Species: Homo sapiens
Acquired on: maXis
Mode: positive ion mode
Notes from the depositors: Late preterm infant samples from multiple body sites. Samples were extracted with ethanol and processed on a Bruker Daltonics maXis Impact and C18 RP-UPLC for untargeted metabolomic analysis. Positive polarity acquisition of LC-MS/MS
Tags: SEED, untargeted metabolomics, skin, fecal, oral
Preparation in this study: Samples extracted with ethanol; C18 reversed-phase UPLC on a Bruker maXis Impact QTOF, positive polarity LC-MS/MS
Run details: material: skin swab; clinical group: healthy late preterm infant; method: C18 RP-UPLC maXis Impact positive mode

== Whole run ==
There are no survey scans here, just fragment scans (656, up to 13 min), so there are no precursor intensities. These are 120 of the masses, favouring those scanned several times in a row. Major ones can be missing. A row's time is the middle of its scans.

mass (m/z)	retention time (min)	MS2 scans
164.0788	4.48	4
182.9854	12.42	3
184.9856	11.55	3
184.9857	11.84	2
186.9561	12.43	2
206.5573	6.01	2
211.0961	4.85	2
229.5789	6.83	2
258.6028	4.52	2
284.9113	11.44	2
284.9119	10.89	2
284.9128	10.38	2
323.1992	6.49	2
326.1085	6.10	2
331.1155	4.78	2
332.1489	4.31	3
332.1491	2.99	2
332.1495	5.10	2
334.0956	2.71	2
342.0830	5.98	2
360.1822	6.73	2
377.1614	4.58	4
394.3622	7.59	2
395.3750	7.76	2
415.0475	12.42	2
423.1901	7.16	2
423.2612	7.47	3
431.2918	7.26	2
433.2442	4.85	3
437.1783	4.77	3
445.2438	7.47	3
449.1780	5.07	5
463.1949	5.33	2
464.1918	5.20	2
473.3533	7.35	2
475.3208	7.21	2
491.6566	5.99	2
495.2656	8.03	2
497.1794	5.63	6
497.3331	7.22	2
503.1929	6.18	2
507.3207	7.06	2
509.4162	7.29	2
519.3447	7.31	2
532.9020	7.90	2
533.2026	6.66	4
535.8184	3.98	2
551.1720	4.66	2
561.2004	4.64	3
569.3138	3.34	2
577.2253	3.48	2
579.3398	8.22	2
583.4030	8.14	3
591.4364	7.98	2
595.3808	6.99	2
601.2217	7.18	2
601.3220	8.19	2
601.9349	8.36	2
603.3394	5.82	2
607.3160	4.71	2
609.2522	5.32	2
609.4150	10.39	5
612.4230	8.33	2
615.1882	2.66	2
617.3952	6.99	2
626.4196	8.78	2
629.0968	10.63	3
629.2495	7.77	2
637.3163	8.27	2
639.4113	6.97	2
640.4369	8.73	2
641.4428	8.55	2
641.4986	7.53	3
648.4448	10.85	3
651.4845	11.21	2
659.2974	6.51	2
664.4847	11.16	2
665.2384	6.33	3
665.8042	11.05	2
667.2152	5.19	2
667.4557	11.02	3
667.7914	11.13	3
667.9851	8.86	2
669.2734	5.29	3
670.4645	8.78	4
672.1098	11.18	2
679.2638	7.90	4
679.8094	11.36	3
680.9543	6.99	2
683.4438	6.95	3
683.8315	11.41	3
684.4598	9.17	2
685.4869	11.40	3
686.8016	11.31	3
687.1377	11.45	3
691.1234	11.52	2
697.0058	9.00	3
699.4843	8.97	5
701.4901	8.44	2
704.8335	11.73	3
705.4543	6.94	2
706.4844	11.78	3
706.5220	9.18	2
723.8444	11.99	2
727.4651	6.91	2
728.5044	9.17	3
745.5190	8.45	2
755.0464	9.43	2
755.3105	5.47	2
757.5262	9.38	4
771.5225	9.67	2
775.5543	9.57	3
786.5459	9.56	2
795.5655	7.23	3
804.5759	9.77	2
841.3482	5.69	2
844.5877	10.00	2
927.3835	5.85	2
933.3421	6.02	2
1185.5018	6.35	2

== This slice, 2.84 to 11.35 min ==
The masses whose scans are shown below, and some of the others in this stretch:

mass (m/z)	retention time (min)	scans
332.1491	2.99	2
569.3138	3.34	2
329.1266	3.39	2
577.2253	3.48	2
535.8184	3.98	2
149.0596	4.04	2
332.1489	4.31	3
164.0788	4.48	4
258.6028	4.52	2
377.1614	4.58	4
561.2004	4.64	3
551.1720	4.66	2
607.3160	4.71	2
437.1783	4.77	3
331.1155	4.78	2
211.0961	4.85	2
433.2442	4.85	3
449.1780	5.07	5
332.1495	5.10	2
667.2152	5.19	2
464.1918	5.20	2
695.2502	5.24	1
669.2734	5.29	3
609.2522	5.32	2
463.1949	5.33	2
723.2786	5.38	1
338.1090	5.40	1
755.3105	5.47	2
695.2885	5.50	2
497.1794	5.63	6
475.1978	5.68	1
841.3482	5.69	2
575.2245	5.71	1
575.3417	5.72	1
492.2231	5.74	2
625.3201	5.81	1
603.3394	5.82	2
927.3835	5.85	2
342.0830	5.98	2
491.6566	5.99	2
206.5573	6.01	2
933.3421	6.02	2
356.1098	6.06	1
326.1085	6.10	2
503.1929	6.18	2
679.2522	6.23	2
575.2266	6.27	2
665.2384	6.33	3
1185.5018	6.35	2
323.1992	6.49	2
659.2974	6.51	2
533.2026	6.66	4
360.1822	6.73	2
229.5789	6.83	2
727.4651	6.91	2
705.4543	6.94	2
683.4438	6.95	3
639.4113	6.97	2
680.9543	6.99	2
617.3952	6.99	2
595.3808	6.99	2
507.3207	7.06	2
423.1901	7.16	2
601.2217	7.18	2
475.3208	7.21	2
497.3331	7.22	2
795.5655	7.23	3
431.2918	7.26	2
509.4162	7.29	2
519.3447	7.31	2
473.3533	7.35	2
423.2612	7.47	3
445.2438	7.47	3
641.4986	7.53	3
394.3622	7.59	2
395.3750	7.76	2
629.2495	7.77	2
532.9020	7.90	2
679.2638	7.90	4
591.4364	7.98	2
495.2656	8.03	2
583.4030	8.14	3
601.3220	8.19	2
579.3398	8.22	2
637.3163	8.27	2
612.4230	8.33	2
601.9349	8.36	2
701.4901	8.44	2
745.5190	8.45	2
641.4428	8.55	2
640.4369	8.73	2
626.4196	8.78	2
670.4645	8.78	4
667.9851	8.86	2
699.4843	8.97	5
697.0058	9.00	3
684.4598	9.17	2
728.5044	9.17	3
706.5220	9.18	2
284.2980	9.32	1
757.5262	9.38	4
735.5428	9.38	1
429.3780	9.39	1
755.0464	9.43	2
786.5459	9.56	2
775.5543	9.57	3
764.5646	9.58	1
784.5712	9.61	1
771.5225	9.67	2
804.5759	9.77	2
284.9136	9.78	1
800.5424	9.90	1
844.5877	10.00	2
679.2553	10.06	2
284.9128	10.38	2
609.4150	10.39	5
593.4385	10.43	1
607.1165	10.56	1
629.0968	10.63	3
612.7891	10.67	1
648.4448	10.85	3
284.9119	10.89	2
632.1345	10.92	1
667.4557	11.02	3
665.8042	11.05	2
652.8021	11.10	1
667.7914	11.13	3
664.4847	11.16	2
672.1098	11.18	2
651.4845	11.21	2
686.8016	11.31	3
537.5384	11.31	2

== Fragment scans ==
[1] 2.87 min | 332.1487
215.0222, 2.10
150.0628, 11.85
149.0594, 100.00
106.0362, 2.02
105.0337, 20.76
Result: Diethylene glycol dibenzoate, O=C(OCCOCCOC(=O)c1ccccc1)c1ccccc1; C18H18O5, [M+NH4]+. No standard was run. Likely class: Benzene and substituted derivatives.
Ranked candidates for C18H18O5 [M+NH4]+: Diethylene glycol dibenzoate, O=C(OCCOCCOC(=O)c1ccccc1)c1ccccc1, p=0.97; not listed, p=0.03
Annotated peaks: 105.0337: C7H5O+ benzoyl; 149.0594: C9H9O2+ (loss of C9H13NO3)

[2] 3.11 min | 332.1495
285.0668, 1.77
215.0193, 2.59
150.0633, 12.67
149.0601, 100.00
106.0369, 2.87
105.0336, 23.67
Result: Diethylene glycol dibenzoate, O=C(OCCOCCOC(=O)c1ccccc1)c1ccccc1; C18H18O5, [M+NH4]+. No standard was run. Likely class: Benzene and substituted derivatives.
Ranked candidates for C18H18O5 [M+NH4]+: Diethylene glycol dibenzoate, O=C(OCCOCCOC(=O)c1ccccc1)c1ccccc1, p=0.97; not listed, p=0.03
Annotated peaks: 105.0336: C7H5O+ benzoyl; 149.0601: C9H9O2+ (loss of C9H13NO3)

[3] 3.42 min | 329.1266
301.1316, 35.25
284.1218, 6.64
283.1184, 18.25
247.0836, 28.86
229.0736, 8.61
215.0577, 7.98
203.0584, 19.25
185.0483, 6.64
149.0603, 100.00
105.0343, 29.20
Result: C14H14FN8O+ fits the precursor's mass; [M+H]+ of C14H13FN8O. Structure not assigned.
Annotated peaks: 105.0343: C7H5O+; 185.0483: C9H5N4O+ (loss of C5H9FN4); 247.0836: C9H8FN8+ (loss of C5H6O); 301.1316: C13H14FN8+ (loss of CO)

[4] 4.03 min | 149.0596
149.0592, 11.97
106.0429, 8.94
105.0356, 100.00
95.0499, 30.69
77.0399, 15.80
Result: The ion is C9H9O2+. May be an in-source fragment.
Annotated peaks: 77.0399: C6H5+ (loss of C3H4O2); 95.0499: C6H7O+ (loss of C3H2O); 105.0356: C7H5O+ (loss of C2H4O); 149.0592: precursor

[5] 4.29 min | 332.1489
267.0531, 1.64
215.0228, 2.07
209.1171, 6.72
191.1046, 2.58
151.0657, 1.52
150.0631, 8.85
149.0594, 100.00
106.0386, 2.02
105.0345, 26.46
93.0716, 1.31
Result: Diethylene glycol dibenzoate, O=C(OCCOCCOC(=O)c1ccccc1)c1ccccc1; C18H18O5, [M+NH4]+. No standard was run. Likely class: Benzene and substituted derivatives.
Ranked candidates for C18H18O5 [M+NH4]+: Diethylene glycol dibenzoate, O=C(OCCOCCOC(=O)c1ccccc1)c1ccccc1, p=0.97; not listed, p=0.03
Annotated peaks: 105.0345: C7H5O+ benzoyl; 149.0594: C9H9O2+ (loss of C9H13NO3); 209.1171: C12H17O3+ (loss of C6H5NO2)

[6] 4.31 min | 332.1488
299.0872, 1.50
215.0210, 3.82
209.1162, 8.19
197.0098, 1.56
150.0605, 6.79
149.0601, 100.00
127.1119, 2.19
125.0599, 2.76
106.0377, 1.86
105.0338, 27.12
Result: Diethylene glycol dibenzoate, O=C(OCCOCCOC(=O)c1ccccc1)c1ccccc1; C18H18O5, [M+NH4]+. No standard was run. Likely class: Benzene and substituted derivatives.
Ranked candidates for C18H18O5 [M+NH4]+: Diethylene glycol dibenzoate, O=C(OCCOCCOC(=O)c1ccccc1)c1ccccc1, p=0.96; not listed, p=0.04
Annotated peaks: 105.0338: C7H5O+ benzoyl; 149.0601: C9H9O2+ (loss of C9H13NO3); 209.1162: C12H17O3+ (loss of C6H5NO2)

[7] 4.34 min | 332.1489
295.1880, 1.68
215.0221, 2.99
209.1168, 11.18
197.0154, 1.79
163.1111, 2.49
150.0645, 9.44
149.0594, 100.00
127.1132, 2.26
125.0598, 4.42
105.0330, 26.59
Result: Diethylene glycol dibenzoate, O=C(OCCOCCOC(=O)c1ccccc1)c1ccccc1; C18H18O5, [M+NH4]+. No standard was run. Likely class: Benzene and substituted derivatives.
Ranked candidates for C18H18O5 [M+NH4]+: Diethylene glycol dibenzoate, O=C(OCCOCCOC(=O)c1ccccc1)c1ccccc1, p=0.96; not listed, p=0.04
Annotated peaks: 105.0330: C7H5O+ benzoyl; 125.0598: C7H9O2+; 149.0594: C9H9O2+ (loss of C9H13NO3); 209.1168: C12H17O3+ (loss of C6H5NO2)

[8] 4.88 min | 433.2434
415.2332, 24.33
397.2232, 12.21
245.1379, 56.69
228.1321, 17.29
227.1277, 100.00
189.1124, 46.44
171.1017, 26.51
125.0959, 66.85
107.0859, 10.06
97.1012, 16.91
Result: Best ion formula, uncertain: C21H37O9+.
Annotated peaks: 97.1012: C7H13+; 107.0859: C8H11+; 125.0959: C8H13O+; 171.1017: C9H15O3+; 189.1124: C9H17O4+; 227.1277: C12H19O4+; 245.1379: C12H21O5+ (loss of C9H16O4); 397.2232: C21H33O7+ (loss of 2 H2O); 415.2332: C21H35O8+ (loss of H2O)

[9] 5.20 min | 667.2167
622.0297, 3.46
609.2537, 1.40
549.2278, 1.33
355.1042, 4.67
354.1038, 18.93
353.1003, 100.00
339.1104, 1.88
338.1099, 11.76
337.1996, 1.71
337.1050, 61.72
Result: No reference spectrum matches. Ranked ion formulas (unconfirmed): C38H35O11+ 0.12.

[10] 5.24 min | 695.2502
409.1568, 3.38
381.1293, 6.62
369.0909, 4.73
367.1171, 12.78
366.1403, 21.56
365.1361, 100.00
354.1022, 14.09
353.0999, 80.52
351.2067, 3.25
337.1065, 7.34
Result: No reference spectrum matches. Ranked ion formulas (unconfirmed): C28H43N2O18+ 0.20; C40H39O11+ 0.18.

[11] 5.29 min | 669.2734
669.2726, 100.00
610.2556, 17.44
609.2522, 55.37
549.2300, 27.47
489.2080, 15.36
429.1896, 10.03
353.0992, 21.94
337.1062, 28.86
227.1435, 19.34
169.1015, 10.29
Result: Best ion formula, uncertain: C30H46NaO15+.
Annotated peaks: 169.1015: C13H13+; 429.1896: C22H30NaO7+; 489.2080: C24H34NaO9+ (loss of C6H12O6); 609.2522: C28H42NaO13+ (loss of C2H4O2); 669.2726: precursor

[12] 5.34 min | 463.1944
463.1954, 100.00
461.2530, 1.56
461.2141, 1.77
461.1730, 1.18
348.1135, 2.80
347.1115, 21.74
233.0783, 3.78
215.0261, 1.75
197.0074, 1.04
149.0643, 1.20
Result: Ion C22H32NaO9+, likely [M+Na]+ of C22H32O9; structure open.
Annotated peaks: 233.0783: C11H14NaO4+; 347.1115: C16H20NaO7+ (loss of C6H12O2); 463.1954: precursor

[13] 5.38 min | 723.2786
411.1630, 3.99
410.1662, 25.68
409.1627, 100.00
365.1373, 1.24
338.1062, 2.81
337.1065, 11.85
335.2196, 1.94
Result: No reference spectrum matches. Ranked ion formulas (unconfirmed): C42H43O11+ 0.19.

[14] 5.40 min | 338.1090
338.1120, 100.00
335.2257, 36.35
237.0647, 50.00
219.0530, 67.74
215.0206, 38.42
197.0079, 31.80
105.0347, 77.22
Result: Best ion formula, uncertain: C18H18NaO5+. The selected precursor is its M+1 isotope peak.

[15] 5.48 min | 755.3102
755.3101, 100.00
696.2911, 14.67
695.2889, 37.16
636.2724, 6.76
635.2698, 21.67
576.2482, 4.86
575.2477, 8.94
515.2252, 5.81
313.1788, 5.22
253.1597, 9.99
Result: Best ion formula, uncertain: C34H52NaO17+.
Annotated peaks: 515.2252: C26H36NaO9+; 575.2477: C28H40NaO11+ (loss of C6H12O6); 695.2889: C32H48NaO15+ (loss of C2H4O2); 755.3101: precursor

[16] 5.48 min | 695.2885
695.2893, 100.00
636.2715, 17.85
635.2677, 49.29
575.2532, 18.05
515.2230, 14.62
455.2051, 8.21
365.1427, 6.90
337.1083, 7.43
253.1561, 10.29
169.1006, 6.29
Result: Best ion formula, uncertain: C32H48NaO15+.
Annotated peaks: 253.1561: C16H22NaO+; 455.2051: C24H32NaO7+; 515.2230: C26H36NaO9+ (loss of C6H12O6); 635.2677: C30H44NaO13+ (loss of C2H4O2); 695.2893: precursor

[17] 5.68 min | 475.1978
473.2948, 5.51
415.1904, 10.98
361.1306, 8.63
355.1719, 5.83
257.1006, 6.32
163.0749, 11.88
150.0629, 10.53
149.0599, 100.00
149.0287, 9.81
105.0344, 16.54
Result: Ion C25H31O9+, likely [M+H]+ of C25H30O9; structure open. Likely class: Benzene and substituted derivatives. This ion alone may not settle the call.
Annotated peaks: 105.0344: C7H5O+; 149.0599: C9H9O2+; 163.0749: C10H11O2+; 257.1006: C12H17O6+; 355.1719: C18H27O7+ (loss of C7H4O2); 361.1306: C19H21O7+ (loss of C6H10O2)

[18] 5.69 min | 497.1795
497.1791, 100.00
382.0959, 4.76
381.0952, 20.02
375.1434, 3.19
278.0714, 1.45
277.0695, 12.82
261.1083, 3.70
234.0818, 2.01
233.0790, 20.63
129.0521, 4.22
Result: Elutes with scan 17, and the two masses fit one molecule, C25H30O9, as [M+H]+ there and [M+Na]+ here. That would make the ion C25H30NaO9+.
Annotated peaks: 129.0521: C4H10NaO3+; 261.1083: C13H18NaO4+; 381.0952: C19H18NaO7+ (loss of C6H12O2); 497.1791: precursor

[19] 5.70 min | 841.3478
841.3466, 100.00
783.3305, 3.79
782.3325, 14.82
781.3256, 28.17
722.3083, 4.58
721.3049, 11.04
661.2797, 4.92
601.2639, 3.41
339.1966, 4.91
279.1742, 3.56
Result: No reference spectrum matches. No confident formula. Neutral losses: C2H4O2 to 781.3256, C6H12O6 to 661.2797.

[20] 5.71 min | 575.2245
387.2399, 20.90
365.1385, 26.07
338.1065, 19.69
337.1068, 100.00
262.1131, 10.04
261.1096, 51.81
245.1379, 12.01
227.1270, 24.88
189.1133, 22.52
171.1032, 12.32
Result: Best ion formula, uncertain: C31H36NaO9+. This scan alone may not settle the call.
Annotated peaks: 171.1032: C9H15O3+; 189.1133: C9H17O4+

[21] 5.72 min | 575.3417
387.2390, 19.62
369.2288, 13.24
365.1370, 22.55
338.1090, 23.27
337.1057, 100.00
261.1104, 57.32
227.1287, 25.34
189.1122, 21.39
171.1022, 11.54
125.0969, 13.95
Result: Best ion formula, uncertain: C29H51O11+.
Annotated peaks: 125.0969: C8H13O+; 171.1022: C9H15O3+; 189.1122: C9H17O4+; 227.1287: C12H19O4+; 261.1104: C15H17O4+; 369.2288: C20H33O6+; 387.2390: C20H35O7+ (loss of C9H16O4)

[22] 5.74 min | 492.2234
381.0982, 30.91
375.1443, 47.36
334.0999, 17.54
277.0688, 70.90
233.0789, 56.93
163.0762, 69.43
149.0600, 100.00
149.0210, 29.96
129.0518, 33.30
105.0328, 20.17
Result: Elutes with scan 17, and together they fit one molecule, C25H30O9, as [M+H]+ there and [M+NH4]+ here. That would make the ion C25H34NO9+.
Annotated peaks: 105.0328: C7H5O+; 149.0600: C9H9O2+; 163.0762: C10H11O2+; 233.0789: C13H13O4+; 277.0688: C14H13O6+; 375.1443: C20H23O7+ (loss of C5H11NO2)

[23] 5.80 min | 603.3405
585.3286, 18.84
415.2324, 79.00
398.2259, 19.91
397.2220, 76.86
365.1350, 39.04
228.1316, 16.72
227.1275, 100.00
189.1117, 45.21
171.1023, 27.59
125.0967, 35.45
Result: Best ion formula, uncertain: C30H51O12+.
Annotated peaks: 125.0967: C8H13O+; 171.1023: C9H15O3+; 189.1117: C9H17O4+; 227.1275: C12H19O4+; 397.2220: C21H33O7+; 415.2324: C21H35O8+ (loss of C9H16O4); 585.3286: C30H49O11+ (loss of H2O)

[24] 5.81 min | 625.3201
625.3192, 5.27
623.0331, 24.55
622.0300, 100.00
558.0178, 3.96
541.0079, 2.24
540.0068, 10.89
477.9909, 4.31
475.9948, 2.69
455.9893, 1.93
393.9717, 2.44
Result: Best ion formula, uncertain: C30H50NaO12+. This scan alone may not settle the call. Some main peaks are unassigned, so the spectrum may be mixed.

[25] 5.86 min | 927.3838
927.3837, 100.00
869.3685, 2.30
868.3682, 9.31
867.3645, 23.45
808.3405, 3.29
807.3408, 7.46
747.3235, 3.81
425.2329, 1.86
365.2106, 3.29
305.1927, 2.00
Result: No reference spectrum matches. No confident formula. Neutral losses: C2H4O2 to 867.3645, C6H12O6 to 747.3235.

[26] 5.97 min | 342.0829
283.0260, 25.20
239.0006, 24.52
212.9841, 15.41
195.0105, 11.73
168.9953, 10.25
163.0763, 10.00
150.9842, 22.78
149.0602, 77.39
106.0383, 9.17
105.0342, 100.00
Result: Reads as calcium adduct ion (CaC17H19N2OCl+).

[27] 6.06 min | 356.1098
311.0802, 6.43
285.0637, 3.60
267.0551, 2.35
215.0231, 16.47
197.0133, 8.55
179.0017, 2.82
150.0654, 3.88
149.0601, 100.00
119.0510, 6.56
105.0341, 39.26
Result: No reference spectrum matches. Ranked ion formulas (unconfirmed): C14H18N3O8+ 0.54. If right, neutral C14H17N3O8, [M+H]+. Under C14H18N3O8+: assigned product ions: 149.0601 C9H9O2+, 119.0510 C8H7O+, 105.0341 C7H5O+.

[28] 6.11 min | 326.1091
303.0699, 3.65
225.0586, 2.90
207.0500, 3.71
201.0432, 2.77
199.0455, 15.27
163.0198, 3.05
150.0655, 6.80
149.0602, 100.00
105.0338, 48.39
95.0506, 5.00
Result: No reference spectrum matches. No confident formula.

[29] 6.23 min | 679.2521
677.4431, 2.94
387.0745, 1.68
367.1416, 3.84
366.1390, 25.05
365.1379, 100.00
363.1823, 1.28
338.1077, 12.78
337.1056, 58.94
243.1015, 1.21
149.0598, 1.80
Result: Ion C38H40NaO10+, likely [2M+Na]+ of C19H20O5; structure open. This ion alone may not settle the call.

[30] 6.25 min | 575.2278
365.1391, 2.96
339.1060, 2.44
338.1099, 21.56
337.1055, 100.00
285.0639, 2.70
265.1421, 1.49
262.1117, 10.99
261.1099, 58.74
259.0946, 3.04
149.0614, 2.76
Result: Best ion formula, uncertain: C31H36NaO9+.

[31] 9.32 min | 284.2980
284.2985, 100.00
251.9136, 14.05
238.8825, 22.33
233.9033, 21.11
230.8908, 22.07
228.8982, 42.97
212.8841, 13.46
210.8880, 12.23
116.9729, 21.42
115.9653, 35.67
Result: Reads as inorganic or metal-containing ion.

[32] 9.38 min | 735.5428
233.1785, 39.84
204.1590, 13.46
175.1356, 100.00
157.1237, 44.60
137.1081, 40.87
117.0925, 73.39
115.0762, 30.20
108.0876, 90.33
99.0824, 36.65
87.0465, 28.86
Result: Best ion formula, uncertain: C42H76N2O6P+. This scan alone may not settle the call.
Annotated peaks: 99.0824: C6H11O+; 115.0762: C6H11O2+; 117.0925: C6H13O2+; 157.1237: C9H17O2+; 204.1590: C10H22NO3+

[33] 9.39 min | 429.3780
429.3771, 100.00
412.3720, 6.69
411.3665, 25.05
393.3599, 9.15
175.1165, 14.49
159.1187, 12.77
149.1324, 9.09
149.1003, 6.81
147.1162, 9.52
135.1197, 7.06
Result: The ion is C29H49O2+. Likely class: Steroids and steroid derivatives. This scan alone may not settle the call.
Ranked candidates for C29H48O2 [M+H]+: CCC(CCC(C)C1CCC2C3C(=O)C=C4CC(O)CCC4(C)C3CCC12C)C(C)C, p=0.27; CCC(CCC(C)C1CCC2C3C(C=O)=C4CC(O)CCC4(C)C3CCC12C)C(C)C, p=0.15; Stigmastane-3,6-dione, CCC(CCC(C)C1CCC2C3CC(=O)C4CC(=O)CCC4(C)C3CCC12C)C(C)C, p=0.14; CCC(CCC(C)C1CCC2C3C(=O)C(=O)C4CCCCC4(C)C3CCC12C)C(C)C, p=0.04; not listed, p=0.40
Annotated peaks: 147.1162: C11H15+; 149.1324: C11H17+; 159.1187: C12H15+; 411.3665: C29H47O+ (loss of H2O); 429.3771: precursor

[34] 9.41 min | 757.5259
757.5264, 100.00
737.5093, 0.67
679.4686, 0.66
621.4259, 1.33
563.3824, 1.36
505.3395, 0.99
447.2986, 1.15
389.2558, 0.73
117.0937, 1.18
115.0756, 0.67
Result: Best ion formula, uncertain: C42H75N2NaO6P+. This ion alone may not settle the call.
Annotated peaks: 115.0756: C6H11O2+; 757.5264: precursor

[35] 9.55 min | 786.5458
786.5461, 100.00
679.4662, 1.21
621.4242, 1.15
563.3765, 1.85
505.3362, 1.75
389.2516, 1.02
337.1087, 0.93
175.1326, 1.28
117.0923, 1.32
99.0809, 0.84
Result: Best ion formula, uncertain: C44H78NNaO7P+. This ion alone may not settle the call.
Annotated peaks: 99.0809: C6H11O+; 117.0923: C6H13O2+; 175.1326: C9H19O3+; 786.5461: precursor

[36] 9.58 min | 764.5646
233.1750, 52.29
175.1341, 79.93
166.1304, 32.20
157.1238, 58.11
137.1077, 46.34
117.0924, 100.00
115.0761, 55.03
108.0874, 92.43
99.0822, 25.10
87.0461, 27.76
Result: Tentatively the lipid PC O-36:6 (C44H78NO7P, [M+H]+). This scan alone may not settle the call.
Annotated peaks: 87.0461: C4H7O2+; 99.0822: C6H11O+; 115.0761: C6H11O2+; 117.0924: C6H13O2+; 157.1238: C9H17O2+; 175.1341: C9H19O3+; 233.1750: C12H25O4+

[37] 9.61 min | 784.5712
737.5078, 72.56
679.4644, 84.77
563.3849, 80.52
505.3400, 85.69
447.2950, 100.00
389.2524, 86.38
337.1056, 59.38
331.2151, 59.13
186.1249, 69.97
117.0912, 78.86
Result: [M]+ of C44H83NO6PS; a weak lead is arachidonoyl monothiophosphatidylcholine, CCCCCC=CCC=CCC=CCC=CCCCC(=O)SC(COCCCCCCCCCCCCCCCC)COP(=O)(O)OCC[N+](C)(C)C or something close to it. This scan alone may not settle the call.
Annotated peaks: 117.0912: C6H13O2+; 447.2950: C27H43O3S+

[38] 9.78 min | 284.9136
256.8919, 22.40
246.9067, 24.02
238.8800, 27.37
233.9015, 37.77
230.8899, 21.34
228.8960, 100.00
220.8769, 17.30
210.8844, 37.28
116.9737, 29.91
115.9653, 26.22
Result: Reads as inorganic or metal-containing ion.

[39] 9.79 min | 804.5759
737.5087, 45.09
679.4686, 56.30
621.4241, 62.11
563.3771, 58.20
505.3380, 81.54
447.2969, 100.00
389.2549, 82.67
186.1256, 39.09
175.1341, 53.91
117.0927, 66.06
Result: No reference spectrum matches. No confident formula.

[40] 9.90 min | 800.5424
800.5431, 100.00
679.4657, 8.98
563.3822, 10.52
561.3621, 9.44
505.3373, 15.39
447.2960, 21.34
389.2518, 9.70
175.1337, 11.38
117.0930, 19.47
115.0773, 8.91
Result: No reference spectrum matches. No confident formula. By mass alone: 117.0930 C6H13O2+, 115.0773 C6H11O2+.

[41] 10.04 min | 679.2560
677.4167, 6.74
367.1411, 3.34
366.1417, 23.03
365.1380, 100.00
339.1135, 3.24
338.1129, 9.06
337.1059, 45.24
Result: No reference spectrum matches. Ranked ion formulas (unconfirmed): C33H43O15+ 0.17; C40H39O10+ 0.09.

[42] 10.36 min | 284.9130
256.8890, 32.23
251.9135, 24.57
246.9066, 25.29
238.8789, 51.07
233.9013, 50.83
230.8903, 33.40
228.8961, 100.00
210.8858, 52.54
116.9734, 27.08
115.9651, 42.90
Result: Reads as inorganic or metal-containing ion.

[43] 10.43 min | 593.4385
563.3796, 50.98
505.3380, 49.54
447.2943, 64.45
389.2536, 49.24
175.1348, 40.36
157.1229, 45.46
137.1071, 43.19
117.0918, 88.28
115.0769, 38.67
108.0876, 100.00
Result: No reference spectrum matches. No confident formula.

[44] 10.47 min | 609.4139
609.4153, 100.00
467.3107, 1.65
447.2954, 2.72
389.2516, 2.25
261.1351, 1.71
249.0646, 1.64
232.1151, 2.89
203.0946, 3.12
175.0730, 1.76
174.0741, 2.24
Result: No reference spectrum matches. No confident formula.

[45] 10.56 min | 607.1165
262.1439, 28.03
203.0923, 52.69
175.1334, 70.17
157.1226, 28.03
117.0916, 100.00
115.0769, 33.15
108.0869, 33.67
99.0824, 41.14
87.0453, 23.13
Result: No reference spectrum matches. No confident formula. By mass alone: 99.0824 C6H11O+, 87.0453 C4H7O2+.

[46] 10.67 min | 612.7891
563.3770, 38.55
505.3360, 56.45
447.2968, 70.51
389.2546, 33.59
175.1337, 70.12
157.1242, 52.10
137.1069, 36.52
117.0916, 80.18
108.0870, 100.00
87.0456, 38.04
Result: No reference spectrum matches. No confident formula. By mass alone: 157.1242 C9H17O2+, 87.0456 C4H7O2+.

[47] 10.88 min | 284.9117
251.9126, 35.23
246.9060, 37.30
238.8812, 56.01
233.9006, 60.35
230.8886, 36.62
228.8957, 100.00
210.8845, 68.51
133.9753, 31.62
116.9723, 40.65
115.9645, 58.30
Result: Reads as inorganic or metal-containing ion.

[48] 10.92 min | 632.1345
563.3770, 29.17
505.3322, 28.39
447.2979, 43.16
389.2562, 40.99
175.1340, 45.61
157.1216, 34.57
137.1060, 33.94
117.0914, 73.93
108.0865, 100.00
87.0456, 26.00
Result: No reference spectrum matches. No confident formula. By mass alone: 87.0456 C4H7O2+.

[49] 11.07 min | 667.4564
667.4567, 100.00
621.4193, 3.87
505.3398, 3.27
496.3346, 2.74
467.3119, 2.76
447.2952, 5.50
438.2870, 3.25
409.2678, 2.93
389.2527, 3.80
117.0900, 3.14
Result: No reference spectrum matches. No confident formula. Neutral losses: C2H6O to 621.4193.

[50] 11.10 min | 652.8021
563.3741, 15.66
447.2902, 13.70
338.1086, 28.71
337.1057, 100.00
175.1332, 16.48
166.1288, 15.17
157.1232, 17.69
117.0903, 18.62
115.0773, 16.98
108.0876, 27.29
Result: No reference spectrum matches. No confident formula. By mass alone: 115.0773 C6H11O2+.

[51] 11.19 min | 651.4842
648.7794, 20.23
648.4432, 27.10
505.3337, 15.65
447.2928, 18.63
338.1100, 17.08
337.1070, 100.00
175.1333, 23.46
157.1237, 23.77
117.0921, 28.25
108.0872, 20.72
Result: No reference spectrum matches. No confident formula.

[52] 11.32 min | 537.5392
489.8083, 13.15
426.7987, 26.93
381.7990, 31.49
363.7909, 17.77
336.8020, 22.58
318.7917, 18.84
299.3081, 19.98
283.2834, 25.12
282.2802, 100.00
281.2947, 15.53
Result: [M+H]+ of C34H68N2O2; a weak lead is N-[2-(hexadecanoylamino)ethyl]hexadecanamide, CCCCCCCCCCCCCCCC(=O)NCCNC(=O)CCCCCCCCCCCCCCC or something close to it. Some main peaks are unassigned, so the spectrum may be mixed.

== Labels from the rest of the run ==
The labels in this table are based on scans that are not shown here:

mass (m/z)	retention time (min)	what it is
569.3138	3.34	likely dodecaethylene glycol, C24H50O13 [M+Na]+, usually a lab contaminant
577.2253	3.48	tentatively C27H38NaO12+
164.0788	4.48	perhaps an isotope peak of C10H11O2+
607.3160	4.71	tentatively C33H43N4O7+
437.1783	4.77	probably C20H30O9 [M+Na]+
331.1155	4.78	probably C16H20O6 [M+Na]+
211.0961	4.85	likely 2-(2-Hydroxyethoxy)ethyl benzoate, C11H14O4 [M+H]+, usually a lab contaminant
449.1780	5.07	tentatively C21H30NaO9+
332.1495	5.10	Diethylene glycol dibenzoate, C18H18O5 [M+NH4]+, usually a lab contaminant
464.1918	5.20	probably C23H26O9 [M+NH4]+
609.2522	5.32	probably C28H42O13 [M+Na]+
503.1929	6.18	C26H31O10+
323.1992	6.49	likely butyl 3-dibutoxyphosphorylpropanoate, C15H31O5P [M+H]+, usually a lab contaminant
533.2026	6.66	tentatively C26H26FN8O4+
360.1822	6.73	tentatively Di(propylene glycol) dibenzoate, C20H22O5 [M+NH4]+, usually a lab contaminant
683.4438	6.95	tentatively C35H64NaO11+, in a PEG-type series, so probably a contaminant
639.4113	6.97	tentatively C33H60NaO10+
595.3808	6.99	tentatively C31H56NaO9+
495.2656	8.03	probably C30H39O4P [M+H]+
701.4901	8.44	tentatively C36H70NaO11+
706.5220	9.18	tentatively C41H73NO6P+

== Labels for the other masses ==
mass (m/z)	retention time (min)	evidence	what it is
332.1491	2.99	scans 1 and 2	Diethylene glycol dibenzoate, C18H18O5 [M+NH4]+, usually a lab contaminant
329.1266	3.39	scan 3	probably C14H13FN8O [M+H]+
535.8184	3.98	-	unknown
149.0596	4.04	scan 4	C9H9O2+
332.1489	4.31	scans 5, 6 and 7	Diethylene glycol dibenzoate, C18H18O5 [M+NH4]+, usually a lab contaminant
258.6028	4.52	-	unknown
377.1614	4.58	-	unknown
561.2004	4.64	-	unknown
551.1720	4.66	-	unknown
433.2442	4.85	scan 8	tentatively C21H37O9+
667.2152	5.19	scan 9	unknown
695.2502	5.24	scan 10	unknown
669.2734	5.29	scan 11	tentatively C30H46NaO15+
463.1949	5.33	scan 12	probably C22H32O9 [M+Na]+
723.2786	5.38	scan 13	unknown
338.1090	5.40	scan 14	perhaps an isotope peak of C18H18NaO5+
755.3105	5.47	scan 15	tentatively C34H52NaO17+
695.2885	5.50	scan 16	tentatively C32H48NaO15+
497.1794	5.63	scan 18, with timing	probably [M+Na]+ of the molecule that gives 475.1978 (C25H30O9)
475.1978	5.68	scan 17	probably C25H30O9 [M+H]+
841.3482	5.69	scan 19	unknown
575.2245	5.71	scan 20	tentatively C31H36NaO9+
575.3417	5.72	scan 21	tentatively C29H51O11+
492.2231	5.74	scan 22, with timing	probably [M+NH4]+ of the molecule that gives 475.1978 (C25H30O9)
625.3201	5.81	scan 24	tentatively C30H50NaO12+ (the spectrum may be mixed)
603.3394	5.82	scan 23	tentatively C30H51O12+
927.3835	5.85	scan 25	unknown
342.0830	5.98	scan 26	probably a calcium adduct ion
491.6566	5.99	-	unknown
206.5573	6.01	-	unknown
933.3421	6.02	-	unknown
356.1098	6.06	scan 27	unknown
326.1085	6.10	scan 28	unknown
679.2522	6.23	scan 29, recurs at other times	probably C19H20O5 [2M+Na]+ (perhaps background, or a peak's tail)
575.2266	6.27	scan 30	tentatively C31H36NaO9+
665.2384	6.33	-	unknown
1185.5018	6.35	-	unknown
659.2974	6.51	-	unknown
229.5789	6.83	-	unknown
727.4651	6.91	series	likely a PEG-type polymer or detergent, one of a series with steps of C2H4O
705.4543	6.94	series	likely a PEG-type polymer or detergent, one of a series with steps of C2H4O
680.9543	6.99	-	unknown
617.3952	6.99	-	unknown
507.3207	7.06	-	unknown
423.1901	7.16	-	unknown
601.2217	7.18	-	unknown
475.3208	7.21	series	likely a PEG-type polymer or detergent, one of a series with steps of C2H4O
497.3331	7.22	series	likely a PEG-type polymer or detergent, one of a series with steps of C2H4O
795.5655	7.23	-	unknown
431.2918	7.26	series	likely a PEG-type polymer or detergent, one of a series with steps of C2H4O
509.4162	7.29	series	likely a PEG-type polymer or detergent, one of a series with steps of C2H4O
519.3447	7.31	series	likely a PEG-type polymer or detergent, one of a series with steps of C2H4O
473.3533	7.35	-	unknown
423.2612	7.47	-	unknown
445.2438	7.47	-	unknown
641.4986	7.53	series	likely a PEG-type polymer or detergent, one of a series with steps of C2H4O
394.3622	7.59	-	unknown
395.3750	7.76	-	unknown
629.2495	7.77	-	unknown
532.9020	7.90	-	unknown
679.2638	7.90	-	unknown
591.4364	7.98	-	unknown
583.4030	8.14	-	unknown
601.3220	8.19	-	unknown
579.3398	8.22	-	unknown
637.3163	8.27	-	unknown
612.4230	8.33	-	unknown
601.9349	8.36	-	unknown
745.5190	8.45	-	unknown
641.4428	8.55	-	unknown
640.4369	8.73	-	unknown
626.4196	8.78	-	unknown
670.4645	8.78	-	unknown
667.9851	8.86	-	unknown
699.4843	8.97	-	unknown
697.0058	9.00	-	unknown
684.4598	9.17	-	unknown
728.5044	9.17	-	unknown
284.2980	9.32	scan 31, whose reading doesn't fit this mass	unknown
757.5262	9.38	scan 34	tentatively C42H75N2NaO6P+
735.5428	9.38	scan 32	tentatively C42H76N2O6P+
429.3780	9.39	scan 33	probably C29H49O2+
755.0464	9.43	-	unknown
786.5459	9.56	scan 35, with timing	probably [M+Na]+ of the molecule that gives 764.5646 (tentatively PC O-36:6)
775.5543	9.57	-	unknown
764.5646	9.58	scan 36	tentatively PC O-36:6, C44H78NO7P [M+H]+
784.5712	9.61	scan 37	tentatively arachidonoyl monothiophosphatidylcholine or an isomer, C44H83NO6PS [M]+
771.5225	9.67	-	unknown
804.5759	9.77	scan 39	unknown
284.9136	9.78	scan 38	probably an inorganic or metal-containing ion
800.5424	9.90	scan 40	unknown
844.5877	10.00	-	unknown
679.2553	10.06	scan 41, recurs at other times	unknown (perhaps background, or a peak's tail)
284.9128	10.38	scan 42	probably an inorganic or metal-containing ion
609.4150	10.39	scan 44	unknown
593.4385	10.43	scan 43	unknown
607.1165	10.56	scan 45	unknown
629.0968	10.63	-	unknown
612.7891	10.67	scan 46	unknown
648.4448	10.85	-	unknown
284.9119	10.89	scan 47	probably an inorganic or metal-containing ion
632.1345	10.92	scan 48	unknown
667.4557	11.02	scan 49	unknown
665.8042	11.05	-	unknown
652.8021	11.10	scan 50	unknown
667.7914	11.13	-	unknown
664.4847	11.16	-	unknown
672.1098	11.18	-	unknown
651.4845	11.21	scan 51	unknown
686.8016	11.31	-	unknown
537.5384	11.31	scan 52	tentatively N-[2-(hexadecanoylamino)ethyl]hexadecanamide or an isomer, C34H68N2O2 [M+H]+ (the spectrum may be mixed), usually a lab contaminant

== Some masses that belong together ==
- At 5.68 min, 3 masses probably come from one molecule, C25H30O9: 475.1978 [M+H]+, 497.1794 [M+Na]+ and 492.2231 [M+NH4]+.
- At 9.58 min, 2 masses probably come from one molecule, tentatively PC O-36:6 (C44H78NO7P): 764.5646 [M+H]+ and 786.5459 [M+Na]+.